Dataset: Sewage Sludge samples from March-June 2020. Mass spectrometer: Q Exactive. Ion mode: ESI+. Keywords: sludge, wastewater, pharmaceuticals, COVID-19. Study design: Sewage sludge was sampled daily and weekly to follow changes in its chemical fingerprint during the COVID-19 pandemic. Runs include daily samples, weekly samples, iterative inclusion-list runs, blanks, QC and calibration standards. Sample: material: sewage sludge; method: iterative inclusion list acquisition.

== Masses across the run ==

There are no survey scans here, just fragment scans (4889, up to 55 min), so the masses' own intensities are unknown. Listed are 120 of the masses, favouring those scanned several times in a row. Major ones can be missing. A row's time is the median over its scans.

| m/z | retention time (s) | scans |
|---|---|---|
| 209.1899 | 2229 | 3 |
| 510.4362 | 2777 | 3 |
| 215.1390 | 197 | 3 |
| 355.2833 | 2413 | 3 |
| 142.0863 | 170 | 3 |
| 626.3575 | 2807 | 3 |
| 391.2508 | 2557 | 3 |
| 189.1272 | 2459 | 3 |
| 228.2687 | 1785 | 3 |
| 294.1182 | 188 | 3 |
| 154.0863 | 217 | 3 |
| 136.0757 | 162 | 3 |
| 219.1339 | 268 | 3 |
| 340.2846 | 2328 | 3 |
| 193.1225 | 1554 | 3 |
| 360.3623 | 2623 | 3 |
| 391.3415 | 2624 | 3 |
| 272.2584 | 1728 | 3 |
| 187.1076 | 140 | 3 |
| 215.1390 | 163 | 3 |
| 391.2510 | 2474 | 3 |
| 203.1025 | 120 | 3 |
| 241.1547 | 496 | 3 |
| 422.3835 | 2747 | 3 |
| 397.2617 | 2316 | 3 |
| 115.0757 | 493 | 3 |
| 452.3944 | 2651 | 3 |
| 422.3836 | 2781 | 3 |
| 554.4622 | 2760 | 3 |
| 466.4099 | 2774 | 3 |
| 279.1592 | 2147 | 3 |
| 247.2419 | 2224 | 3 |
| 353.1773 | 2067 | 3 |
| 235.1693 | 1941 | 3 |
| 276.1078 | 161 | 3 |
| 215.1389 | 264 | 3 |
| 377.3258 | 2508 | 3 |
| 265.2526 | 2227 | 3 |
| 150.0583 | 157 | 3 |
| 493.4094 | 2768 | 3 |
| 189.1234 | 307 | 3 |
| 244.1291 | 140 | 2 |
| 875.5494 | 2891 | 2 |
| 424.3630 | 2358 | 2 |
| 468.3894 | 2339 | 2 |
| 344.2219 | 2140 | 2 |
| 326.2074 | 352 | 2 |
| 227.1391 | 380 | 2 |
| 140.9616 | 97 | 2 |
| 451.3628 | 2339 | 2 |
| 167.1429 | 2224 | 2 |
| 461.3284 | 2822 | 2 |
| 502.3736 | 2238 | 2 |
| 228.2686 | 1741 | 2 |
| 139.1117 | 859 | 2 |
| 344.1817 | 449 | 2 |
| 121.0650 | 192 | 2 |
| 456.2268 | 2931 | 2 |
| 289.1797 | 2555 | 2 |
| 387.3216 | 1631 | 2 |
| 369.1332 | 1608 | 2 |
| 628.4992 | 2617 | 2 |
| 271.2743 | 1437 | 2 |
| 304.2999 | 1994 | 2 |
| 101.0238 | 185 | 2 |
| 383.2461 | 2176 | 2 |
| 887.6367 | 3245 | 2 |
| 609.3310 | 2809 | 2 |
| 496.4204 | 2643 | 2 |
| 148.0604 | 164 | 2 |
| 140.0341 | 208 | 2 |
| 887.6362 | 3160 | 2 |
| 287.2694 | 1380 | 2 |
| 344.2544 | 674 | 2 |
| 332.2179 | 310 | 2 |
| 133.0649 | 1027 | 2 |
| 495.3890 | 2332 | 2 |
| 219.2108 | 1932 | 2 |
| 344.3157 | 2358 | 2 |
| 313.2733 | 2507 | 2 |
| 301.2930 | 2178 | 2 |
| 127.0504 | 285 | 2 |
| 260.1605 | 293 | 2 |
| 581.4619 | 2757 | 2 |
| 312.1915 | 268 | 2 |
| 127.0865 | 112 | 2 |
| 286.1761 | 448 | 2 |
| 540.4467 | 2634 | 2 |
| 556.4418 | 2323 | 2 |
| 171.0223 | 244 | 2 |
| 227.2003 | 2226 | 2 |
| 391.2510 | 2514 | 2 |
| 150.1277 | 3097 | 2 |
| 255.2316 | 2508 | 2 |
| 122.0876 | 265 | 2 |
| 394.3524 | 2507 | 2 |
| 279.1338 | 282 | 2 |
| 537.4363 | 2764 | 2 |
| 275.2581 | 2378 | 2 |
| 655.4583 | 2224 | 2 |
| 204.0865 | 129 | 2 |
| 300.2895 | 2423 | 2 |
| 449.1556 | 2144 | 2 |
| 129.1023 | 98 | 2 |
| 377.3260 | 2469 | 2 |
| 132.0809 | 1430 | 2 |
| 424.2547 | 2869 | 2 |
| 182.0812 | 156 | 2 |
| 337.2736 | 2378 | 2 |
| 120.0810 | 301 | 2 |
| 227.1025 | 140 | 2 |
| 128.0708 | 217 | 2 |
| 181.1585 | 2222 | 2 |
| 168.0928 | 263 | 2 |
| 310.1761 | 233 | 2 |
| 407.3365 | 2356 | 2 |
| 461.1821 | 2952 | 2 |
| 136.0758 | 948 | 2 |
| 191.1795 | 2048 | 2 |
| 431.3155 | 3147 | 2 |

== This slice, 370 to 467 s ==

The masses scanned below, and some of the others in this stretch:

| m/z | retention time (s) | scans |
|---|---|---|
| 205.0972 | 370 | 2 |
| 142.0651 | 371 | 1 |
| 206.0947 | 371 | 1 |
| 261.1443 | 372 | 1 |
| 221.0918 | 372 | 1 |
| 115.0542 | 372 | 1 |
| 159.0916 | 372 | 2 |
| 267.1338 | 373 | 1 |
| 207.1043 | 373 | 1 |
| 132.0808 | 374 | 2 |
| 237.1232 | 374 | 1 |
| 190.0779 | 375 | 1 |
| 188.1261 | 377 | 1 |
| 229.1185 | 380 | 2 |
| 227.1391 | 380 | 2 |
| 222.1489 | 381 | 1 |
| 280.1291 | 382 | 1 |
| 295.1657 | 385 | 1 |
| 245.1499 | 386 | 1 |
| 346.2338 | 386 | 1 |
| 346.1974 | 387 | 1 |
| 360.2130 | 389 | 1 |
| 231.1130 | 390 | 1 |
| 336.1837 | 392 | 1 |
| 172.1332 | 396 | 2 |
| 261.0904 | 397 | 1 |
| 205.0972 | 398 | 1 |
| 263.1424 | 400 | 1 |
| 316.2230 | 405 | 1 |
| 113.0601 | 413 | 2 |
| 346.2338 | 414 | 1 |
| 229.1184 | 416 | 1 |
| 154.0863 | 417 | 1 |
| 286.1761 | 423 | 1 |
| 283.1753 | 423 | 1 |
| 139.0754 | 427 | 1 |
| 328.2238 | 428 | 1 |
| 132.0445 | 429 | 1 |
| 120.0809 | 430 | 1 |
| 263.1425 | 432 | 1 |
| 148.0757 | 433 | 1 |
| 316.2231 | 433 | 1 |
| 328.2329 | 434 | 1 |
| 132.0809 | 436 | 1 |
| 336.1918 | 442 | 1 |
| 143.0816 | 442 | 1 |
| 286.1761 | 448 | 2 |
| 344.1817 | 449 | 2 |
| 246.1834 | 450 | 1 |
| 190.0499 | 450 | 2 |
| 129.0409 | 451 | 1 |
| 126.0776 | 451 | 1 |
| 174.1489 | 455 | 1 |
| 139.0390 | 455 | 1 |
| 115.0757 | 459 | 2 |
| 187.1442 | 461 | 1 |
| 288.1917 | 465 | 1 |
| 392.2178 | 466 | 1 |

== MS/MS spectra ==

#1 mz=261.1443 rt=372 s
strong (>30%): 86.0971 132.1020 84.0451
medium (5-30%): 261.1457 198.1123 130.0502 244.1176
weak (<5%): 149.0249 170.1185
[M+H]+ of gamma-Glutamylleucine (C11H20N2O5); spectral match. CC(C)CC(NC(=O)CCC(N)C(=O)O)C(=O)O Stereochemistry is not determined.
Assigned peaks:
  84.0451: C4H6NO+
  86.0971: C5H12N+
  130.0502: C5H8NO3+
  132.1020: C6H14NO2+
  170.1185: C9H16NO2+ (loss of C2H5NO3)
  198.1123: C10H16NO3+ (loss of CH5NO2)
  261.1457: precursor

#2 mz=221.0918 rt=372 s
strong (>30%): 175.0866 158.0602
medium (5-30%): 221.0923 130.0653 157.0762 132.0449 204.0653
Likely formula C11H12N2O3 ([M+H]+, ion C11H13N2O3+). Estimated probability 0.97.
Possible structures for C11H12N2O3 [M+H]+ (probability):
  Oxindolylalanine, NC(CC1C(=O)Nc2ccccc21)C(=O)O (0.38)
  O=C(O)C1CC2c3ccccc3NOC2N1 (0.04)
  2-(3-amino-2-oxo-3,4-dihydro-1H-quinolin-4-yl)acetic acid, NC1C(=O)Nc2ccccc2C1CC(=O)O (0.04)
  O=C(O)C1CC2(O)c3ccccc3NC2N1 (0.03)
  not listed (0.51)
Assigned peaks:
  130.0653: C9H8N+ (loss of C2H5NO3)
  132.0449: C8H6NO+ (loss of C3H7NO2)
  157.0762: C10H9N2+ (loss of CH2O2 + H2O)
  158.0602: C10H8NO+ (loss of CH5NO2)
  175.0866: C10H11N2O+ (loss of CH2O2)
  221.0923: precursor

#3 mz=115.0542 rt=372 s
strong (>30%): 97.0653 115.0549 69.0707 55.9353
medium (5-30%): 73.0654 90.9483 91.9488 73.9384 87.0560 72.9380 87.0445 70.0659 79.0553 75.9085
Best ion formula, uncertain: C9H7+. This ion alone may not settle the call. Much of the strong signal is not assigned to this ion.

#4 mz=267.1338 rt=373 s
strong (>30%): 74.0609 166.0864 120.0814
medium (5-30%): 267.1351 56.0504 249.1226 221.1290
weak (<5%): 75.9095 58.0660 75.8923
H-Thr-Phe-OH, CC(O)C(N)C(=O)NC(Cc1ccccc1)C(=O)O or a close isomer (C13H18N2O4, [M+H]+). Estimated probability 0.93.
Assigned peaks:
  56.0504: C3H6N+
  58.0660: C3H8N+
  74.0609: C3H8NO+
  120.0814: C8H10N+
  166.0864: C9H12NO2+
  221.1290: C12H17N2O2+ (loss of CH2O2)
  267.1351: precursor

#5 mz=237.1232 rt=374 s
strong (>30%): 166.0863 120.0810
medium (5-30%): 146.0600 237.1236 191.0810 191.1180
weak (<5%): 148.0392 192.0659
Likely formula C12H16N2O3 ([M+H]+, ion C12H17N2O3+). Estimated probability 0.97.
Possible structures for C12H16N2O3 [M+H]+ (probability):
  Ala-phe, CC(N)C(=O)NC(Cc1ccccc1)C(=O)O (0.30)
  not listed (0.70)
Assigned peaks:
  120.0810: C8H10N+
  146.0600: C9H8NO+ (loss of C3H9NO2)
  148.0392: C8H6NO2+ (loss of C4H11NO)
  166.0863: C9H12NO2+ (loss of C3H5NO)
  191.1180: C11H15N2O+ (loss of CH2O2)
  192.0659: C10H10NO3+ (loss of C2H7N)
  237.1236: precursor

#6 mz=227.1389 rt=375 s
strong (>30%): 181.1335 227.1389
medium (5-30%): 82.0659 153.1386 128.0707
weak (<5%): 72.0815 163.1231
Likely formula C11H18N2O3 ([M+H]+, ion C11H19N2O3+). Estimated probability 0.97.
Possible structures for C11H18N2O3 [M+H]+ (probability):
  CC(C)C(NC(=O)C1=NCCCC1)C(=O)O (in silico) (0.17)
  not listed (0.83)
Assigned peaks:
  72.0815: C4H10N+
  82.0659: C5H8N+
  128.0707: C6H10NO2+ (loss of C5H9NO)
  153.1386: C9H17N2+ (loss of C2H2O3)
  163.1231: C10H15N2+ (loss of CH2O2 + H2O)
  181.1335: C10H17N2O+ (loss of CH2O2)
  227.1389: precursor

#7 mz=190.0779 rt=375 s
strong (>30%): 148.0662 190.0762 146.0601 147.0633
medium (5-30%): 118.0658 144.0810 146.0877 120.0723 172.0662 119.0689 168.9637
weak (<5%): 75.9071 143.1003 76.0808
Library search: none. No formula scored well. Neutral losses: CO2 to 146.0877.

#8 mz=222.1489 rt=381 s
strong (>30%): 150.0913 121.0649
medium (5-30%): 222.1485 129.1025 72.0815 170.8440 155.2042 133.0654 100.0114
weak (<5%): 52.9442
The ion is C13H20NO2+. Estimated probability 1.00.
Assigned peaks:
  72.0815: C4H10N+
  121.0649: C8H9O+
  133.0654: C9H9O+ (loss of C4H11NO)
  150.0913: C9H12NO+ (loss of C4H8O)
  222.1485: precursor

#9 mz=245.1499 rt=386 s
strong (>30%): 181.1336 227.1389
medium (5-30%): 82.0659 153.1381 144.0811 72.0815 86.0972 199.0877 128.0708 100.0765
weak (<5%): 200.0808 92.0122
Likely formula C11H20N2O4 ([M+H]+, ion C11H21N2O4+). Estimated probability 0.78.
Assigned peaks:
  72.0815: C4H10N+
  82.0659: C5H8N+
  86.0972: C5H12N+
  100.0765: C5H10NO+
  128.0708: C6H10NO2+
  144.0811: C10H10N+
  181.1336: C10H17N2O+ (loss of CH2O2 + H2O)
  227.1389: C11H19N2O3+ (loss of H2O)

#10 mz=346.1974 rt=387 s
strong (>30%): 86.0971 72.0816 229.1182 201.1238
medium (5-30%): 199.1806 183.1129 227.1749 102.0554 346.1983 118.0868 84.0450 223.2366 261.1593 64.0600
Likely formula C15H27N3O6 ([M+H]+, ion C15H28N3O6+). Estimated probability 0.96.
Assigned peaks:
  72.0816: C4H10N+
  84.0450: C4H6NO+
  86.0971: C5H12N+
  102.0554: C4H8NO2+
  118.0868: C5H12NO2+
  183.1129: C9H15N2O2+
  199.1806: C11H23N2O+
  201.1238: C9H17N2O3+
  229.1182: C10H17N2O4+
  346.1983: precursor

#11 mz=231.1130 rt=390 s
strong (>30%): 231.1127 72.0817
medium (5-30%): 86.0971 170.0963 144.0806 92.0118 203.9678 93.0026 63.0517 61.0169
Likely formula C13H14N2O2 ([M+H]+, ion C13H15N2O2+). Estimated probability 0.79.
Assigned peaks:
  72.0817: C4H10N+
  144.0806: C10H10N+ (loss of C3H5NO2)
  170.0963: C12H12N+ (loss of CH3NO2)
  231.1127: precursor

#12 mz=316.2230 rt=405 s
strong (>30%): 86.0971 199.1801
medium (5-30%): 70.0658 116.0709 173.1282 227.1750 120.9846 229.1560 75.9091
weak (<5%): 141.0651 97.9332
Likely formula C15H29N3O4 ([M+H]+, ion C15H30N3O4+). Estimated probability 0.97.
Assigned peaks:
  70.0658: C4H8N+
  86.0971: C5H12N+
  116.0709: C5H10NO2+
  173.1282: C8H17N2O2+
  229.1560: C11H21N2O3+ (loss of C4H9NO)

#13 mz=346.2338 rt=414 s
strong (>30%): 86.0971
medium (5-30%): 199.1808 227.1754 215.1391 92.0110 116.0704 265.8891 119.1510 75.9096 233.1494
Likely formula C16H31N3O5 ([M+H]+, ion C16H32N3O5+). Estimated probability 0.98.
Assigned peaks:
  86.0971: C5H12N+
  116.0704: C5H10NO2+
  199.1808: C11H23N2O+
  215.1391: C10H19N2O3+
  227.1754: C12H23N2O2+

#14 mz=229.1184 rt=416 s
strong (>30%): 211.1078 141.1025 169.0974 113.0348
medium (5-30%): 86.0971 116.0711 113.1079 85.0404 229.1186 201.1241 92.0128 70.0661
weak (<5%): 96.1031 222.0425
Likely formula C10H16N2O4 ([M+H]+, ion C10H17N2O4+). Estimated probability 0.98.
Possible structures for C10H16N2O4 [M+H]+ (probability):
  CC(C)CC1NC(=O)C(CC(=O)O)NC1=O (0.17)
  2-(5-butan-2-yl-3,6-dioxopiperazin-2-yl)acetic acid, CCC(C)C1NC(=O)C(CC(=O)O)NC1=O (in silico) (0.04)
  not listed (0.79)
Assigned peaks:
  70.0661: C4H8N+
  85.0404: C3H5N2O+
  86.0971: C5H12N+
  113.0348: C4H5N2O2+
  113.1079: C6H13N2+
  116.0711: C5H10NO2+
  141.1025: C7H13N2O+ (loss of C3H4O3)
  169.0974: C8H13N2O2+ (loss of C2H4O2)
  201.1241: C9H17N2O3+ (loss of CO)
  211.1078: C10H15N2O3+ (loss of H2O)
  229.1186: precursor

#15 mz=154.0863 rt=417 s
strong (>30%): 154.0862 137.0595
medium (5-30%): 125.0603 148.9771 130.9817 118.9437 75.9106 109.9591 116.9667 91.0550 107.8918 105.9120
The ion is C8H12NO2+.

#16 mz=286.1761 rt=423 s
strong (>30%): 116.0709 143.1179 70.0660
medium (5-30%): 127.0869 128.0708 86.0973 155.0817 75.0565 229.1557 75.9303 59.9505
Likely formula C13H23N3O4 ([M+H]+, ion C13H24N3O4+). Estimated probability 0.93. Class: Carboxylic acids and derivatives.
Possible structures for C13H23N3O4 [M+H]+ (probability):
  Ala-Val-Pro, CC(N)C(=O)NC(C(=O)N1CCCC1C(=O)O)C(C)C (0.51)
  Val-Ala-Pro, CC(NC(=O)C(N)C(C)C)C(=O)N1CCCC1C(=O)O (0.04)
  CC(C)CC(N)C(=O)NCC(=O)N1CCCC1C(=O)O (0.04)
  not listed (0.41)
Assigned peaks:
  70.0660: C4H8N+
  75.0565: C2H7N2O+
  86.0973: C5H12N+
  116.0709: C5H10NO2+
  127.0869: C6H11N2O+
  128.0708: C6H10NO2+
  143.1179: C7H15N2O+
  155.0817: C7H11N2O2+
  229.1557: C11H21N2O3+ (loss of C2H3NO)

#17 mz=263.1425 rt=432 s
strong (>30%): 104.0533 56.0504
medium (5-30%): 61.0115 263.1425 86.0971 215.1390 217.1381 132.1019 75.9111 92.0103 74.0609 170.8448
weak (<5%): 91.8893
Likely formula C11H22N2O3S ([M+H]+, ion C11H23N2O3S+). Estimated probability 0.99. Class: Carboxylic acids and derivatives.
Assigned peaks:
  56.0504: C3H6N+
  61.0115: C2H5S+
  74.0609: C3H8NO+
  86.0971: C5H12N+
  104.0533: C4H10NS+
  132.1019: C6H14NO2+
  215.1390: C10H19N2O3+ (loss of CH4S)
  217.1381: C10H21N2OS+ (loss of CH2O2)
  263.1425: precursor

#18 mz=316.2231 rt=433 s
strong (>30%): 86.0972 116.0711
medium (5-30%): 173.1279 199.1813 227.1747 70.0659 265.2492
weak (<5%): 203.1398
Likely formula C15H29N3O4 ([M+H]+, ion C15H30N3O4+). Estimated probability 1.00.
Assigned peaks:
  70.0659: C4H8N+
  86.0972: C5H12N+
  116.0711: C5H10NO2+
  199.1813: C11H23N2O+
  203.1398: C9H19N2O3+

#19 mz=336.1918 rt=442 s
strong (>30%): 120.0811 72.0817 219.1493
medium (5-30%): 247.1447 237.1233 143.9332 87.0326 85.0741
Likely formula C17H25N3O4 ([M+H]+, ion C17H26N3O4+). Estimated probability 0.98.
Assigned peaks:
  72.0817: C4H10N+
  120.0811: C8H10N+
  219.1493: C13H19N2O+
  237.1233: C12H17N2O3+ (loss of C5H9NO)
  247.1447: C14H19N2O2+ (loss of C3H7NO2)

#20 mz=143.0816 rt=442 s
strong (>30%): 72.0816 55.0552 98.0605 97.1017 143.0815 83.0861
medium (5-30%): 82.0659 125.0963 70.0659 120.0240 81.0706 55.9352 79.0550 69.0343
The ion is C6H11N2O2+. Estimated probability 0.98.
Assigned peaks:
  55.0552: C4H7+ (loss of C2H4N2O2)
  69.0343: C4H5O+ (loss of C2H6N2O)
  70.0659: C4H8N+ (loss of C2H3NO2)
  72.0816: C4H10N+ (loss of C2HNO2)
  82.0659: C5H8N+ (loss of CH3NO2)
  98.0605: C5H8NO+ (loss of CH3NO)
  143.0815: precursor

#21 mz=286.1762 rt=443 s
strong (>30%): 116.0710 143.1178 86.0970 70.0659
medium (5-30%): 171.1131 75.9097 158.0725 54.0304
Likely formula C13H23N3O4 ([M+H]+, ion C13H24N3O4+). Estimated probability 0.97.
Possible structures for C13H23N3O4 [M+H]+ (probability):
  Ala-Val-Pro, CC(N)C(=O)NC(C(=O)N1CCCC1C(=O)O)C(C)C (0.51)
  Val-Ala-Pro, CC(NC(=O)C(N)C(C)C)C(=O)N1CCCC1C(=O)O (0.04)
  CC(C)CC(N)C(=O)NCC(=O)N1CCCC1C(=O)O (0.04)
  not listed (0.41)
Assigned peaks:
  70.0659: C4H8N+
  86.0970: C5H12N+
  116.0710: C5H10NO2+
  143.1178: C7H15N2O+
  171.1131: C8H15N2O2+

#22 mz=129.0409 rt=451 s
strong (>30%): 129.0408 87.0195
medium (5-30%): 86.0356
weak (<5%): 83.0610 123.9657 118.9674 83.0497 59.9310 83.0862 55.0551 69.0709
[M+H]+ of C3H4N4O2; a weak lead is Terbuthylazine-TP MT24 (LM1), Nc1nc(O)nc(O)n1 or something close to it. Estimated probability 0.66.
Possible structures for C3H4N4O2 [M+H]+ (probability):
  Terbuthylazine-TP MT24 (LM1), Nc1nc(O)nc(O)n1 (0.46)
  N=c1nc(O)ncn1O (in silico) (0.03)
  not listed (0.51)
Assigned peaks:
  87.0195: C2H3N2O2+ (loss of CH2N2)
  129.0408: precursor

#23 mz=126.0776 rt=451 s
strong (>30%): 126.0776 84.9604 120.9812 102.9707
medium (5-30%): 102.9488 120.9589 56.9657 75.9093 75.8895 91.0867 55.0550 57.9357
Reads as inorganic or metal-containing ion. Estimated probability 0.80.

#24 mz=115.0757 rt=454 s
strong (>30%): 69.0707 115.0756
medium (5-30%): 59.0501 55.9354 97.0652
Likely formula C6H10O2 ([M+H]+, ion C6H11O2+). Estimated probability 0.98.
Possible structures for C6H10O2 [M+H]+ (probability):
  Caprolactone, O=C1CCCCCO1 (0.35)
  not listed (0.65)
Assigned peaks:
  59.0501: C3H7O+ (loss of C3H4O)
  69.0707: C5H9+ (loss of CH2O2)
  97.0652: C6H9O+ (loss of H2O)
  115.0756: precursor

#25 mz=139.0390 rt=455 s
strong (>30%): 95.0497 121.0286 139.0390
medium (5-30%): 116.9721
Likely formula C7H6O3 ([M+H]+, ion C7H7O3+). Estimated probability 0.99. Class: Benzene and substituted derivatives.
Possible structures for C7H6O3 [M+H]+ (probability):
  4-oxocyclohexa-2,5-diene-1-carboxylic acid, O=C1C=CC(C(=O)O)C=C1 (0.23)
  O=C1C=CC(CC(=O)O)=C1 (in silico) (0.10)
  3-hydroxybenzoic acid, O=C(O)c1cccc(O)c1 (0.09)
  not listed (0.58)
Assigned peaks:
  95.0497: C6H7O+ (loss of CO2)
  121.0286: C7H5O2+ (loss of H2O)
  139.0390: precursor

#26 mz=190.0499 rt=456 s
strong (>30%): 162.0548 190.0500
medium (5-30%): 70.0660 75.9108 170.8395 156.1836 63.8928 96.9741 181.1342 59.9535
[M+H]+ of C10H7NO3; best candidate, uncertain: Kynurenic acid, O=C(O)c1cc(=O)c2ccccc2[nH]1. Estimated probability 0.55.
Possible structures for C10H7NO3 [M+H]+ (probability):
  Kynurenic acid, O=C(O)c1cc(=O)c2ccccc2[nH]1 (0.55)
  (8-hydroxyquinolin-2-yl) formate, O=COc1ccc2cccc(O)c2n1 (0.07)
  4-acetyl-1,3-benzoxazole-2-carbaldehyde, CC(=O)c1cccc2oc(C=O)nc12 (0.05)
  not listed (0.33)
Assigned peaks:
  162.0548: C9H8NO2+ (loss of CO)
  190.0500: precursor

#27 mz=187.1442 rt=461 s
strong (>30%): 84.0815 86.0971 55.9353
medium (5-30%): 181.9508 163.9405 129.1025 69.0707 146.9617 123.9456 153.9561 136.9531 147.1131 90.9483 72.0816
The ion is C9H19N2O2+. Estimated probability 0.98.
Possible structures for C9H18N2O2 [M+H]+ (probability):
  CC(=O)CC(=O)NCCCCCN (in silico) (0.13)
  prop-2-enyl N-(5-aminopentyl)carbamate, C=CCOC(=O)NCCCCCN (0.03)
  not listed (0.84)
Assigned peaks:
  69.0707: C5H9+
  72.0816: C4H10N+
  84.0815: C5H10N+
  86.0971: C5H12N+
  129.1025: C6H13N2O+ (loss of C3H6O)
  147.1131: C6H15N2O2+ (loss of C3H4)

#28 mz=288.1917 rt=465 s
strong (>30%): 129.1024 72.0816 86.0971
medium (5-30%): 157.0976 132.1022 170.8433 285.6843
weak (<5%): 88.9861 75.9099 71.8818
Likely formula C13H25N3O4 ([M+H]+, ion C13H26N3O4+). Estimated probability 0.98.
Possible structures for C13H25N3O4 [M+H]+ (probability):
  Gly-Val-Leu, CC(C)CC(NC(=O)C(NC(=O)CN)C(C)C)C(=O)O (0.32)
  Gly-Val-Ile, CCC(C)C(NC(=O)C(NC(=O)CN)C(C)C)C(=O)O (0.07)
  not listed (0.61)
Assigned peaks:
  72.0816: C4H10N+
  86.0971: C5H12N+
  129.1024: C6H13N2O+
  132.1022: C6H14NO2+
  157.0976: C7H13N2O2+

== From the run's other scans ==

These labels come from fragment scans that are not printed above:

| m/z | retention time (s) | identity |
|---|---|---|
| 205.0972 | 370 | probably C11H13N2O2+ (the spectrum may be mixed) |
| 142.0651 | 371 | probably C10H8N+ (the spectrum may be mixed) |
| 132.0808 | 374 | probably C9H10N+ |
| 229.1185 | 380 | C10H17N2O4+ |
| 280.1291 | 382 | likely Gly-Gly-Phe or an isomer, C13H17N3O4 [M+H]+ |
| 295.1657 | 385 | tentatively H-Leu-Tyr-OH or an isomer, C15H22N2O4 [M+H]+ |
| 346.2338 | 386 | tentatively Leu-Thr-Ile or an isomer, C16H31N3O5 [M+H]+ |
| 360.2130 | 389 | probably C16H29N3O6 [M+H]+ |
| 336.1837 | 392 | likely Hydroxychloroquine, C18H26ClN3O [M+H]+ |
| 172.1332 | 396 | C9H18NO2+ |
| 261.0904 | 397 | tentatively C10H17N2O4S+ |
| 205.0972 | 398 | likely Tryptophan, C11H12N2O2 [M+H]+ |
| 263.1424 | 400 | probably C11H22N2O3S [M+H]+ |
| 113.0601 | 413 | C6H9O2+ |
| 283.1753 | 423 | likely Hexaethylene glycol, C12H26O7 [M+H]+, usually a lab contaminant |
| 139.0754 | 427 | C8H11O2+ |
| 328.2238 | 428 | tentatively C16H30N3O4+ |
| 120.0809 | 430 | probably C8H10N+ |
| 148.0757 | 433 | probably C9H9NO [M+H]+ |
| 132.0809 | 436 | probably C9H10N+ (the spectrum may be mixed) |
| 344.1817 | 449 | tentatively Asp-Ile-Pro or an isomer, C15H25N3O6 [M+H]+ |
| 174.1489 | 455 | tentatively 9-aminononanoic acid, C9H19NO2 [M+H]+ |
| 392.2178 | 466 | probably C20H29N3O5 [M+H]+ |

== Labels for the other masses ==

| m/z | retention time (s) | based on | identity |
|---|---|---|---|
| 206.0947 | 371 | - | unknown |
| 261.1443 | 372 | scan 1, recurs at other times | putatively gamma-Glutamylleucine or an isomer, C11H20N2O5 [M+H]+ (perhaps background, or a peak's tail) |
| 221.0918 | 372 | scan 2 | probably C11H12N2O3 [M+H]+ |
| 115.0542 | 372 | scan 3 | tentatively C9H7+ (the spectrum may be mixed) |
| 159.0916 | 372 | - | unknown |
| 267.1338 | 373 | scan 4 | H-Thr-Phe-OH or an isomer, C13H18N2O4 [M+H]+ |
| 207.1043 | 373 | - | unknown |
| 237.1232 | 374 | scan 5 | probably C12H16N2O3 [M+H]+ |
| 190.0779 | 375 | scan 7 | unknown |
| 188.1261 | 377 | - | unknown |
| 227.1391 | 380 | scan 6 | probably C11H18N2O3 [M+H]+ |
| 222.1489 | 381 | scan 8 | C13H20NO2+ |
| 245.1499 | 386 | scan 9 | probably C11H20N2O4 [M+H]+ |
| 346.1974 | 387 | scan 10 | probably C15H27N3O6 [M+H]+ |
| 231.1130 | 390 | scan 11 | probably C13H14N2O2 [M+H]+ |
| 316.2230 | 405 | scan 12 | probably C15H29N3O4 [M+H]+ |
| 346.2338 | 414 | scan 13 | probably C16H31N3O5 [M+H]+ |
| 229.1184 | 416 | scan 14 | probably C10H16N2O4 [M+H]+ |
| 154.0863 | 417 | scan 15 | probably C8H12NO2+ |
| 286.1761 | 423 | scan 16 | probably C13H23N3O4 [M+H]+ |
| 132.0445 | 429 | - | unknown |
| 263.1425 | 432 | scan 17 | probably C11H22N2O3S [M+H]+ |
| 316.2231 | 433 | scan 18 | probably C15H29N3O4 [M+H]+ |
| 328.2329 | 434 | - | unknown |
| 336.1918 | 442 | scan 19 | probably C17H25N3O4 [M+H]+ |
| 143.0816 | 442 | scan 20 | C6H11N2O2+ |
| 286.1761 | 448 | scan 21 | probably C13H23N3O4 [M+H]+ |
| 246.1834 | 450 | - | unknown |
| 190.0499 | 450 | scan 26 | tentatively Kynurenic acid, C10H7NO3 [M+H]+ |
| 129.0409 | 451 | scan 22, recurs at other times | tentatively Terbuthylazine-TP MT24 (LM1) or an isomer, C3H4N4O2 [M+H]+ (perhaps background, or a peak's tail) |
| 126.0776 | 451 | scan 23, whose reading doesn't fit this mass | unknown |
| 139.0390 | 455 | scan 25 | probably C7H6O3 [M+H]+ |
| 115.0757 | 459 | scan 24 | probably C6H10O2 [M+H]+ |
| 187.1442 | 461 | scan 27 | C9H19N2O2+ |
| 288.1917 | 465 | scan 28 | probably C13H25N3O4 [M+H]+ |